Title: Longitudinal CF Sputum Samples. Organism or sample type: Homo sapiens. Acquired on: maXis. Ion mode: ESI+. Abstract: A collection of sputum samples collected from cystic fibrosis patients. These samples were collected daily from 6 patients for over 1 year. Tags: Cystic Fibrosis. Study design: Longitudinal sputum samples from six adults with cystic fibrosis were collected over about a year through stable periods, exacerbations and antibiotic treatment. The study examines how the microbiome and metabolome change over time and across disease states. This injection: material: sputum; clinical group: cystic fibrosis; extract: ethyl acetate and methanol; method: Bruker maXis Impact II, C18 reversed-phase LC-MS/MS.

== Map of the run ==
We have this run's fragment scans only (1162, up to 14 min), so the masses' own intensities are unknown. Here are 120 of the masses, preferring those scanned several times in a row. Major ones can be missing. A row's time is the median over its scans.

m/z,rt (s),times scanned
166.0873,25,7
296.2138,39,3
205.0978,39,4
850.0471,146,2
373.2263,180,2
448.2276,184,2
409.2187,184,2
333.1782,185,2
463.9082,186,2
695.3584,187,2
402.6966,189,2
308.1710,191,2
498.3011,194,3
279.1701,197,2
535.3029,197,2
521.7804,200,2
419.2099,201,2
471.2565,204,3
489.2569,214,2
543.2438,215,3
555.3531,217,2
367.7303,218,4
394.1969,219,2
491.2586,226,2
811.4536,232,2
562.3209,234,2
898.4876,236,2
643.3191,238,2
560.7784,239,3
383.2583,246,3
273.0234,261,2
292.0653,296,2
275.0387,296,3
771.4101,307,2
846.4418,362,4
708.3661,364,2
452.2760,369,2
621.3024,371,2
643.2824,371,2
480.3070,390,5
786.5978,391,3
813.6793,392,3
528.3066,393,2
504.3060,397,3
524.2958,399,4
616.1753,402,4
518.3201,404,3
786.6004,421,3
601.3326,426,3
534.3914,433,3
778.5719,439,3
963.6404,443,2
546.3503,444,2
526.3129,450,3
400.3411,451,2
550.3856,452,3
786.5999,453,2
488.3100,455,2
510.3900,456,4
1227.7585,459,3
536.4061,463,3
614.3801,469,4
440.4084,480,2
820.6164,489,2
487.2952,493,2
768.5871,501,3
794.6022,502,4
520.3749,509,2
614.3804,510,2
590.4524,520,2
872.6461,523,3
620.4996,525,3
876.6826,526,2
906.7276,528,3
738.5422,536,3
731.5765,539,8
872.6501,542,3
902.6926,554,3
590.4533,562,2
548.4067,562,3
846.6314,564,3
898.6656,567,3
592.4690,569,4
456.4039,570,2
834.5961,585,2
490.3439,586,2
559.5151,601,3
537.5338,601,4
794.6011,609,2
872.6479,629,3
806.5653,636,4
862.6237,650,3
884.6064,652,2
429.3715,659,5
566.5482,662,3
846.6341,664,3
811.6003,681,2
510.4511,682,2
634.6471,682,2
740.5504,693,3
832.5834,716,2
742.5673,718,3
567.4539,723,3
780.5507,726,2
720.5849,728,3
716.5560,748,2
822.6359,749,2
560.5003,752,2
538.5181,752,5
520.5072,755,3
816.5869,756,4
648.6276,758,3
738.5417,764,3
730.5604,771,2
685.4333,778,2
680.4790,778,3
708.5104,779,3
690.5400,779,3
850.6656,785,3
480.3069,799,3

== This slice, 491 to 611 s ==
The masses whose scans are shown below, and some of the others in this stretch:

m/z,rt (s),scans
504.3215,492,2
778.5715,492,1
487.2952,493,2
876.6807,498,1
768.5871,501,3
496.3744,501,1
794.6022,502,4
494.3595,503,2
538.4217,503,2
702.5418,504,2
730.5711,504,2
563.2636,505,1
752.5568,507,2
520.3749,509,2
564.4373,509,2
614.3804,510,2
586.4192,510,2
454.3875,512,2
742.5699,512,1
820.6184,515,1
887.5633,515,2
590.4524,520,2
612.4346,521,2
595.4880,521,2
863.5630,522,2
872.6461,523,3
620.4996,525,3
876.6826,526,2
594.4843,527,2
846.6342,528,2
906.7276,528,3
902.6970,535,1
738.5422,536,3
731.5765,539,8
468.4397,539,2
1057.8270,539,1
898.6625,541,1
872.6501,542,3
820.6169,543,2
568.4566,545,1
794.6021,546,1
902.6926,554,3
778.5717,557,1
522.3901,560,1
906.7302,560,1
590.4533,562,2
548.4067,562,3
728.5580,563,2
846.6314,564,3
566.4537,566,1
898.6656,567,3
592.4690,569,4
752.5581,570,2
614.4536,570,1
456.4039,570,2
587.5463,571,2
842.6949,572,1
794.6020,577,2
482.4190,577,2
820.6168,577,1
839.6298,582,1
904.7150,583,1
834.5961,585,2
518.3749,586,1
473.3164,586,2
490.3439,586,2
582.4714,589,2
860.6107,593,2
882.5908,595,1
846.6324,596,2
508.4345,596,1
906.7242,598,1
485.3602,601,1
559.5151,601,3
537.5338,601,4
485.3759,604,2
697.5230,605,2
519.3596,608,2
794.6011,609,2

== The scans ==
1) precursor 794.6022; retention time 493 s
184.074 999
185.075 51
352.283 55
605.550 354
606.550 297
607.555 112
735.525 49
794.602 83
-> [M+H]+ of PC O-38:5, C46H84NO7P (rule-based lipid annotation). Sum composition; the individual chains are not resolved.
Fragment ions:
- m/z 794.602 precursor
- m/z 606.550 C38H72NO4+
- m/z 352.283 C21H38NO3+
- m/z 184.074 C5H15NO4P+

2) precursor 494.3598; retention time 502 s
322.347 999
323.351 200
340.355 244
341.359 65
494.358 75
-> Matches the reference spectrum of LPE O-20:1: C25H52NO6P, ion [M+H]+.
Fragment ions:
- m/z 494.358 precursor
- m/z 340.355 C22H46NO+
- m/z 322.347 C22H44N+

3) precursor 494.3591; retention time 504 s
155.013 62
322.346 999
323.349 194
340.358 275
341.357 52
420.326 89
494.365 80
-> C25H52NO6P, seen as [M+H]+: LPE O-20:1.
Fragment ions:
- m/z 494.365 precursor
- m/z 420.326 C22H47NO4P+ (C3H6O2 lost)
- m/z 340.358 C22H46NO+
- m/z 322.346 C22H44N+

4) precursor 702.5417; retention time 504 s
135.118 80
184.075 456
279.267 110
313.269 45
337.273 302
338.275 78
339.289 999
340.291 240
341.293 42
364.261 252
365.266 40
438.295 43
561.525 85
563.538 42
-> Composition C39H77NO7P+; not identified further. Estimated probability 1.00. Likely class: Glycerophospholipids.
Fragment ions:
- m/z 561.525 C37H69O3+
- m/z 438.295 C21H45NO6P+
- m/z 364.261 C18H39NO4P+
- m/z 339.289 C21H39O3+
- m/z 337.273 C21H37O3+
- m/z 279.267 C19H35O+
- m/z 135.118 C10H15+

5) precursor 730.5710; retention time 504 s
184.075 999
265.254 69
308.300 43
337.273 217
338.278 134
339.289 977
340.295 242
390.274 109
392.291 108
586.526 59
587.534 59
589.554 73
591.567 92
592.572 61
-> Composition C41H81NO7P+; not identified further. Estimated probability 1.00. Likely class: Glycerophospholipids.
Fragment ions:
- m/z 592.572 C38H74NO3+
- m/z 392.291 C20H43NO4P+
- m/z 339.289 C21H39O3+
- m/z 337.273 C21H37O3+
- m/z 265.254 C18H33O+
- m/z 184.075 C5H15NO4P+

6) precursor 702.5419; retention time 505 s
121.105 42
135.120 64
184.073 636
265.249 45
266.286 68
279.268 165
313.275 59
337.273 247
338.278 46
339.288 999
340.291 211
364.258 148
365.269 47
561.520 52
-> Composition C39H77NO7P+; not identified further. Estimated probability 1.00. Likely class: Glycerophospholipids.
Fragment ions:
- m/z 365.269 C22H37O4+
- m/z 339.288 C21H39O3+
- m/z 337.273 C21H37O3+
- m/z 313.275 C19H37O3+
- m/z 279.268 C19H35O+
- m/z 266.286 C18H36N+
- m/z 184.073 C5H15NO4P+

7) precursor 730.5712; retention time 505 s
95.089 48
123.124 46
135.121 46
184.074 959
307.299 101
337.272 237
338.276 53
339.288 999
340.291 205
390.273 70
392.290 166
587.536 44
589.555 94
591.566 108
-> Composition C41H81NO7P+; not identified further. Estimated probability 1.00.
Fragment ions:
- m/z 589.555 C39H73O3+
- m/z 339.288 C21H39O3+
- m/z 337.272 C21H37O3+
- m/z 307.299 C21H39O+
- m/z 184.074 C5H15NO4P+

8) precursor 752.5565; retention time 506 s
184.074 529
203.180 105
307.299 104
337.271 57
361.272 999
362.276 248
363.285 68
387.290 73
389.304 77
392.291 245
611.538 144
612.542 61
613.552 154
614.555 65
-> Composition C41H80NNaO7P+; not identified further. Another ion of the same compound would help confirm this. Estimated probability 0.97.
Fragment ions:
- m/z 611.538 C39H72NaO3+
- m/z 337.271 C19H38NaO3+

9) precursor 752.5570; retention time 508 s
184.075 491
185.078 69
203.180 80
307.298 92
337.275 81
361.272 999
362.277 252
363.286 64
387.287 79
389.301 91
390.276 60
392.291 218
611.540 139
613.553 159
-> Composition C41H80NNaO7P+; not identified further. Estimated probability 0.95. Likely class: Glycerophospholipids. Another ion of the same compound would help confirm this.
Fragment ions:
- m/z 611.540 C39H72NaO3+
- m/z 203.180 C15H23+

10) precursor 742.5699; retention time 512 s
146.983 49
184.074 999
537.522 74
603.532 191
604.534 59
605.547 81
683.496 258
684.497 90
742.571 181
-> C42H81NO7P+; most likely C42H80NO7P as [M+H]+. No structure assigned. Estimated probability 0.91. Likely class: Glycerophospholipids.
Fragment ions:
- m/z 742.571 precursor
- m/z 184.074 C5H15NO4P+
- m/z 146.983 C4H4O4P+

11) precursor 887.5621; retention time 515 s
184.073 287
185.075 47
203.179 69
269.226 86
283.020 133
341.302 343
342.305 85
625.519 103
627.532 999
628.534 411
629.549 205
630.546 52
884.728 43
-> C47H84O13P+; most likely C47H83O13P as [M+H]+. No structure assigned. Estimated probability 0.95.
Fragment ions:
- m/z 283.020 C15H8O4P+
- m/z 269.226 C20H29+
- m/z 203.179 C15H23+

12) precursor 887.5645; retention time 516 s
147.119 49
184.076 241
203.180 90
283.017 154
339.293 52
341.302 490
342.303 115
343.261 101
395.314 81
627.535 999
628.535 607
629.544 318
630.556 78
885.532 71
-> C47H84O13P+; most likely C47H83O13P as [M+H]+. No structure assigned. Estimated probability 0.95. Likely class: Glycerophospholipids.
Fragment ions:
- m/z 395.314 C24H43O4+
- m/z 343.261 C23H35O2+
- m/z 339.293 C21H39O3+
- m/z 283.017 C15H8O4P+
- m/z 203.180 C15H23+
- m/z 147.119 C11H15+

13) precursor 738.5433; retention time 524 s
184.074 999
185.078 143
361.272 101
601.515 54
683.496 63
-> Level 3: PC O-34:5 | C42H76NO7P | [M+H]+.
Fragment ions:
- m/z 361.272 C23H37O3+
- m/z 184.074 C5H15NO4P+

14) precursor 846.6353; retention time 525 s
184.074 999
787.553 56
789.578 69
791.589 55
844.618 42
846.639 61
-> Lipid: PC O-42:7 (C50H88NO7P, [M+H]+).
Fragment ions:
- m/z 846.639 precursor
- m/z 789.578 C47H82O7P+ (C3H7N lost)
- m/z 184.074 C5H15NO4P+

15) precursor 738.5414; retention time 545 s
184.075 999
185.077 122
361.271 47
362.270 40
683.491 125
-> C42H77NO7P+; most likely C42H76NO7P as [M+H]+. No structure assigned. Estimated probability 0.93. Likely class: Glycerophospholipids.
Fragment ions:
- m/z 362.270 C22H36NO3+

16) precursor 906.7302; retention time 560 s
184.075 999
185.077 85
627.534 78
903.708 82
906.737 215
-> C54H101NO7P+; most likely C54H100NO7P as [M+H]+. No structure assigned. Estimated probability 0.90. Likely class: Glycerophospholipids.

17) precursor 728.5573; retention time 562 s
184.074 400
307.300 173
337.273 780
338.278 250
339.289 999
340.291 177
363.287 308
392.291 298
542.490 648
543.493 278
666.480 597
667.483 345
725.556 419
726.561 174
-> Composition C41H79NO7P+; not identified further. Estimated probability 1.00. Likely class: Glycerophospholipids.
Fragment ions:
- m/z 542.490 C36H64NO2+
- m/z 392.291 C20H43NO4P+
- m/z 363.287 C23H39O3+
- m/z 339.289 C21H39O3+
- m/z 337.273 C21H37O3+
- m/z 307.300 C21H39O+
- m/z 184.074 C5H15NO4P+

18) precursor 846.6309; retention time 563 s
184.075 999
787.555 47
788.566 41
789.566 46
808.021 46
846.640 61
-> ether phosphatidylcholine; PC O-42:7; C50H88NO7P; [M+H]+.
Fragment ions:
- m/z 788.566 C46H79NO7P+ (C4H10 lost)
- m/z 184.075 C5H15NO4P+

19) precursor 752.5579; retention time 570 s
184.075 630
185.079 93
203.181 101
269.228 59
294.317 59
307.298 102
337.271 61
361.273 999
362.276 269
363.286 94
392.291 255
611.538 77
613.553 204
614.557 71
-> Composition C43H79NO7P+; not identified further. Estimated probability 0.99. Likely class: Glycerophospholipids.
Fragment ions:
- m/z 392.291 C20H43NO4P+
- m/z 361.273 C23H37O3+
- m/z 307.298 C21H39O+
- m/z 294.317 C20H40N+
- m/z 269.228 C20H29+
- m/z 203.181 C15H23+
- m/z 184.075 C5H15NO4P+

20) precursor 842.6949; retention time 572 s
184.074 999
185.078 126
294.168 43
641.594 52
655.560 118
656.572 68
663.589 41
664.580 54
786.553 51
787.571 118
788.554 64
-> Formula only (level 4): ion C49H97NO7P+; adduct uncertain.
Fragment ions:
- m/z 664.580 C41H79NO3P+
- m/z 656.572 C39H79NO4P+
- m/z 184.074 C5H15NO4P+

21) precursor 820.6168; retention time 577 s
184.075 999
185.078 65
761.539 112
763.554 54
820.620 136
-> C48H87NO7P+; most likely C48H86NO7P as [M+H]+. No structure assigned. Estimated probability 0.88. Likely class: Glycerophospholipids. A better scan would help confirm this.

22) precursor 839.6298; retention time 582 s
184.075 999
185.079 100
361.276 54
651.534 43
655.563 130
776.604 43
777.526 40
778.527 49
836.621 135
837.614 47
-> C47H88N2O8P+; most likely C47H84NO8P as [M+NH4]+. No structure assigned. Estimated probability 0.75. Likely class: Glycerophospholipids.

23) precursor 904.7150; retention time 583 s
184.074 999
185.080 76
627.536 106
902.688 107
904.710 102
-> C54H99NO7P+; most likely C54H98NO7P as [M+H]+. No structure assigned. Estimated probability 0.86. Likely class: Glycerophospholipids.
Fragment ions:
- m/z 904.710 precursor
- m/z 627.536 C41H71O4+
- m/z 184.074 C5H15NO4P+

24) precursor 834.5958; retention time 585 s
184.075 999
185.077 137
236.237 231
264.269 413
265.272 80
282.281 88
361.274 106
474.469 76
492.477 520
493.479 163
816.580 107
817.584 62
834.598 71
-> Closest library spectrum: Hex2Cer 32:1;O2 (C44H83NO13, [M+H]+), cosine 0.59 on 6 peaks; too weak to name it. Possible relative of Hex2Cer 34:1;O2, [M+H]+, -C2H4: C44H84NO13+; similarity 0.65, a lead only.

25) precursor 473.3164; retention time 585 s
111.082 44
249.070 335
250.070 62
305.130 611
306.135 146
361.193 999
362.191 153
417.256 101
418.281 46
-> C29H46O3P+; most likely C29H45O3P as [M+H]+. No structure assigned. Estimated probability 0.92. Likely class: Benzene and substituted derivatives.
Fragment ions:
- m/z 417.256 C25H38O3P+ (C4H8 lost)
- m/z 361.193 C21H30O3P+
- m/z 305.130 C17H22O3P+
Possible structures for C29H45O3P [M+H]+ (probability):
- CC(C)(C)c1ccc(OP(C)(=O)Oc2ccc(C(C)(C)C)cc2C(C)(C)C)c(C(C)(C)C)c1 25%
- bis(2,4-ditert-butylphenyl) methyl phosphite, COP(Oc1ccc(C(C)(C)C)cc1C(C)(C)C)Oc1ccc(C(C)(C)C)cc1C(C)(C)C 14%
- Cc1cc(C(C)(C)C)c(OP(O)Oc2ccc(C(C)(C)C)cc2C(C)(C)C)c(C(C)(C)C)c1 11%
- other 50%

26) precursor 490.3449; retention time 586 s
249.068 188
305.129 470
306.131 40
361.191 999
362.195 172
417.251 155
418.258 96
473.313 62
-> Elutes with scan 25, and the two masses fit one molecule, C29H45O3P, as [M+H]+ there and [M+NH4]+ here. So this ion is probably C29H49NO3P+.
Fragment ions:
- m/z 361.191 C21H30O3P+
- m/z 305.129 C17H22O3P+
- m/z 249.068 C13H14O3P+
Possible structures for C29H45O3P [M+NH4]+ (probability):
- CC(C)(C)c1ccc(OP(C)(=O)Oc2ccc(C(C)(C)C)cc2C(C)(C)C)c(C(C)(C)C)c1 24%
- bis(2,4-ditert-butylphenyl) methyl phosphite, COP(Oc1ccc(C(C)(C)C)cc1C(C)(C)C)Oc1ccc(C(C)(C)C)cc1C(C)(C)C 7%
- other 69%

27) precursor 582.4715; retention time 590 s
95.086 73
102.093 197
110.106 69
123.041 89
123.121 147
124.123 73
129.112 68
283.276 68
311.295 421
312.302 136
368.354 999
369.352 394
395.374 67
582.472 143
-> Composition C34H64NO6+; not identified further. A better scan would help confirm this. Estimated probability 0.91.
Fragment ions:
- m/z 582.472 precursor
- m/z 368.354 C23H46NO2+
- m/z 311.295 C20H39O2+
- m/z 102.093 C5H12NO+
- m/z 95.086 C7H11+

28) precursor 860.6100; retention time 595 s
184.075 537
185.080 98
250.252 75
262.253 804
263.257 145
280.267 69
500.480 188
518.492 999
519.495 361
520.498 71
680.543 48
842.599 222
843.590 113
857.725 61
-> Tentative: Hex2Cer 18:2;O2/16:0 (C46H85NO13, [M+H]+).
Fragment ions:
- m/z 843.590 C46H83O13+ (NH3 lost)
- m/z 842.599 C46H84NO12+ (H2O lost)
- m/z 680.543 C40H74NO7+
- m/z 518.492 C34H64NO2+
- m/z 262.253 C18H32N+
- m/z 250.252 C17H32N+

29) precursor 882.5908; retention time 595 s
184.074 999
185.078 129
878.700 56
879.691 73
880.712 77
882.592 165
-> Elutes with scan 28, and together they fit one molecule, C46H85NO13, as [M+H]+ there and [M+Na]+ here. From this scan alone: Ion formula probably C48H85NO11P+. A better scan would help confirm this. Estimated probability 0.67.
Fragment ions:
- m/z 882.592 precursor
- m/z 184.074 C5H15NO4P+

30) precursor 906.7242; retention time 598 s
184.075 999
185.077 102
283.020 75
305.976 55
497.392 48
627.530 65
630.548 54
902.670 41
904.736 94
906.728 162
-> C54H101NO7P+; most likely C54H100NO7P as [M+H]+. No structure assigned. Estimated probability 0.87. Likely class: Glycerophospholipids.
Fragment ions:
- m/z 906.728 precursor
- m/z 630.548 C40H72NO4+

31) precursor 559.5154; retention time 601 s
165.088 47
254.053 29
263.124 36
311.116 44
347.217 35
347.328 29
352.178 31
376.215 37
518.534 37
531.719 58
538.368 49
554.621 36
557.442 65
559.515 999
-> Composition C34H68N2NaO2+; not identified further. Another ion of the same compound would help confirm this.

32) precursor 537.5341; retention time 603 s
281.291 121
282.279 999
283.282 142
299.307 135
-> Tentatively N-[2-(hexadecanoylamino)ethyl]hexadecanamide, CCCCCCCCCCCCCCCC(=O)NCCNC(=O)CCCCCCCCCCCCCCC or a related isomer (C34H68N2O2, [M+H]+). Estimated probability 0.68.
Fragment ions:
- m/z 299.307 C18H39N2O+
- m/z 282.279 C18H36NO+

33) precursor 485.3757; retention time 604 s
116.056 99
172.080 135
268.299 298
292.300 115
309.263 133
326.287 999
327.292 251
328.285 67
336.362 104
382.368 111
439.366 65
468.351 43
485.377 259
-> C27H53N2O3S+; most likely C27H52N2O3S as [M+H]+. No structure assigned. Estimated probability 0.93. Likely class: Carboxylic acids and derivatives.
Fragment ions:
- m/z 485.377 precursor
- m/z 468.351 C27H50NO3S+ (NH3 lost)
- m/z 382.368 C24H48NO2+
- m/z 336.362 C23H46N+
- m/z 328.285 C19H38NO3+
- m/z 326.287 C20H40NS+
- m/z 309.263 C20H37S+
- m/z 292.300 C20H38N+
- m/z 268.299 C18H38N+
- m/z 172.080 C8H14NOS+

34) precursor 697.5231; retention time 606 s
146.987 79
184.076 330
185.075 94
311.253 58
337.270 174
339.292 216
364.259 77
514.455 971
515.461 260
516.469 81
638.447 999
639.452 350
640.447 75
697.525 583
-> Composition C37H75N2NaO6P+; not identified further. Estimated probability 0.95.

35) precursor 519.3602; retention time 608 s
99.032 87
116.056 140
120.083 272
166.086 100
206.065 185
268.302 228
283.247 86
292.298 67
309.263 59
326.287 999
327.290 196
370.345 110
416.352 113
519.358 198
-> C30H51N2O3S+; most likely C30H50N2O3S as [M+H]+. No structure assigned. Estimated probability 0.95.
Fragment ions:
- m/z 519.358 precursor
- m/z 416.352 C27H46NO2+
- m/z 309.263 C20H37S+
- m/z 292.298 C20H38N+
- m/z 283.247 C18H35S+
- m/z 268.302 C18H38N+
- m/z 206.065 C11H12NOS+
- m/z 166.086 C9H12NO2+
- m/z 120.083 C8H10N+
Possible structures for C30H50N2O3S [M+H]+ (probability):
- CCCCCCCCC=CCCCCCCCCNC(CS)C(=O)NC(Cc1ccccc1)C(=O)O (in silico) 21%
- other 79%

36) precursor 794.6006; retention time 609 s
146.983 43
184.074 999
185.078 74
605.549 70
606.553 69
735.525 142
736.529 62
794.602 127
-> A weak lead: PC O-38:5, C46H84NO7P, [M+H]+. A better scan would help confirm this. Estimated probability 0.69.
Fragment ions:
- m/z 794.602 precursor
- m/z 184.074 C5H15NO4P+
- m/z 146.983 C4H4O4P+

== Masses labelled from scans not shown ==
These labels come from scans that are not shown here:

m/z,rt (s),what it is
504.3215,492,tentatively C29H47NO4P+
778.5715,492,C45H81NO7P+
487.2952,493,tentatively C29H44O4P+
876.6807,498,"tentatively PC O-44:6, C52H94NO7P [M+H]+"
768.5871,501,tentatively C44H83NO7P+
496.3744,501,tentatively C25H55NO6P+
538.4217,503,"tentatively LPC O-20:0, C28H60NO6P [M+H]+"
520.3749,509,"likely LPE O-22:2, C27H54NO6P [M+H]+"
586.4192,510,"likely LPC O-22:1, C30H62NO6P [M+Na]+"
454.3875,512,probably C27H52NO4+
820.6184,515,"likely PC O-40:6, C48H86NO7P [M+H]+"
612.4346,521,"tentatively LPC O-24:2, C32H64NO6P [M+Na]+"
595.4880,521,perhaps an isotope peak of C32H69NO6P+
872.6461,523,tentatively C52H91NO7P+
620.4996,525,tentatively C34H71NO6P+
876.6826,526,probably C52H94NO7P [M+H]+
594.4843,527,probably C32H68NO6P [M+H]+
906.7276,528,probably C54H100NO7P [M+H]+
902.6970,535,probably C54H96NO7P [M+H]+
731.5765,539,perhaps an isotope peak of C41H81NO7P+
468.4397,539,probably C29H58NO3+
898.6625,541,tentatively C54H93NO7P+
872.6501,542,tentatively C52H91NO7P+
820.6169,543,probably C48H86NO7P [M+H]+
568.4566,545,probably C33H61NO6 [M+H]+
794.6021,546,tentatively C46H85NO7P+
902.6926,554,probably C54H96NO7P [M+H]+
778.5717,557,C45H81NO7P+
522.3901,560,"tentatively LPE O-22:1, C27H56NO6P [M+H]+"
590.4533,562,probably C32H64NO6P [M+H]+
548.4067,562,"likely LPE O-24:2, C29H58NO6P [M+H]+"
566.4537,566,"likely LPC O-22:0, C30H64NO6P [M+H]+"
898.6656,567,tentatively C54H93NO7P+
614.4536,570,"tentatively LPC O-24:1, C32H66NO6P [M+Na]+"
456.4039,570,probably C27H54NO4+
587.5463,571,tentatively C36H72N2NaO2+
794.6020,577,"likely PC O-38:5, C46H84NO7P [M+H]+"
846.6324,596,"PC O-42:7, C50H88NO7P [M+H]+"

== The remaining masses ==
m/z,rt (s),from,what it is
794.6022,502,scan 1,"PC O-38:5, C46H84NO7P [M+H]+"
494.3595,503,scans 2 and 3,"putatively LPE O-20:1, C25H52NO6P [M+H]+"
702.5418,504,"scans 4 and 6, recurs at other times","C39H77NO7P+ (perhaps background, or a peak's tail)"
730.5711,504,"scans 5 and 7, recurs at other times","C41H81NO7P+ (perhaps background, or a peak's tail)"
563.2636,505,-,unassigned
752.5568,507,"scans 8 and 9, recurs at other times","probably C41H80NNaO7P+ (perhaps background, or a peak's tail)"
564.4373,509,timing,probably [M+H]+ of the molecule that gives 586.4192 (likely LPC O-22:1)
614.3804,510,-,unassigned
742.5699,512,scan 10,probably C42H80NO7P [M+H]+
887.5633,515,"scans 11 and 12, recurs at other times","probably C47H83O13P [M+H]+ (perhaps background, or a peak's tail)"
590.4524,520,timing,probably [M+H]+ of the molecule that gives 612.4346 (tentatively LPC O-24:2)
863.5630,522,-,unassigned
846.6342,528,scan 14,"PC O-42:7, C50H88NO7P [M+H]+"
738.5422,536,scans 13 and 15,"PC O-34:5, C42H76NO7P [M+H]+"
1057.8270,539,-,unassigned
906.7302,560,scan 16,probably C54H100NO7P [M+H]+
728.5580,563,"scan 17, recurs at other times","C41H79NO7P+ (perhaps background, or a peak's tail)"
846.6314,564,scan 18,"PC O-42:7, C50H88NO7P [M+H]+"
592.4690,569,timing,probably [M+H]+ of the molecule that gives 614.4536 (tentatively LPC O-24:1)
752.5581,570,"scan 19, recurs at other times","C43H79NO7P+ (perhaps background, or a peak's tail)"
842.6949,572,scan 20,C49H97NO7P+
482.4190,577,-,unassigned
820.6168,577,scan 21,probably C48H86NO7P [M+H]+
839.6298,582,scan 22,probably C47H84NO8P [M+NH4]+
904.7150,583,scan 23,probably C54H98NO7P [M+H]+
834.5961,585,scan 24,unassigned
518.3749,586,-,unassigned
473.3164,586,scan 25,probably C29H45O3P [M+H]+
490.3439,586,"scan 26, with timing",probably [M+NH4]+ of the molecule that gives 473.3164 (C29H45O3P)
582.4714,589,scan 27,probably C34H64NO6+
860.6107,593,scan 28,"tentatively Hex2Cer 18:2;O2/16:0 or an isomer, C46H85NO13 [M+H]+"
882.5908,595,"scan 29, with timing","tentatively C48H85NO11P+, though it may just be [M+Na]+ of the molecule that gives 860.6107 (tentatively Hex2Cer 18:2;O2/16:0 or an isomer)"
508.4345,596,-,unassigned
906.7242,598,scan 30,probably C54H100NO7P [M+H]+
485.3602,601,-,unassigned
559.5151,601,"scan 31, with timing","probably [M+Na]+ of the molecule that gives 537.5338 (tentatively N-[2-(hexadecanoylamino)ethyl]hexadecanamide or an isomer), usually a lab contaminant"
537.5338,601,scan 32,"tentatively N-[2-(hexadecanoylamino)ethyl]hexadecanamide or an isomer, C34H68N2O2 [M+H]+, usually a lab contaminant"
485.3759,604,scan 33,probably C27H52N2O3S [M+H]+
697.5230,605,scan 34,C37H75N2NaO6P+
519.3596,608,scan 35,probably C30H50N2O3S [M+H]+
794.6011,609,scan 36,"tentatively PC O-38:5, C46H84NO7P [M+H]+"

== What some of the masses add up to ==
- At 510 s, 2 masses probably come from one molecule, likely LPC O-22:1 (C30H62NO6P): 586.4192 [M+Na]+ and 564.4373 [M+H]+.
- At 521 s, 2 masses probably come from one molecule, tentatively LPC O-24:2 (C32H64NO6P): 612.4346 [M+Na]+ and 590.4524 [M+H]+.
- At 570 s, 2 masses probably come from one molecule, tentatively LPC O-24:1 (C32H66NO6P): 614.4536 [M+Na]+ and 592.4690 [M+H]+.
- At 586 s, 2 masses probably come from one molecule, C29H45O3P: 473.3164 [M+H]+ and 490.3439 [M+NH4]+.
- At 601 s, 2 masses probably come from one molecule, tentatively N-[2-(hexadecanoylamino)ethyl]hexadecanamide or an isomer (C34H68N2O2), usually a lab contaminant: 537.5338 [M+H]+ and 559.5151 [M+Na]+.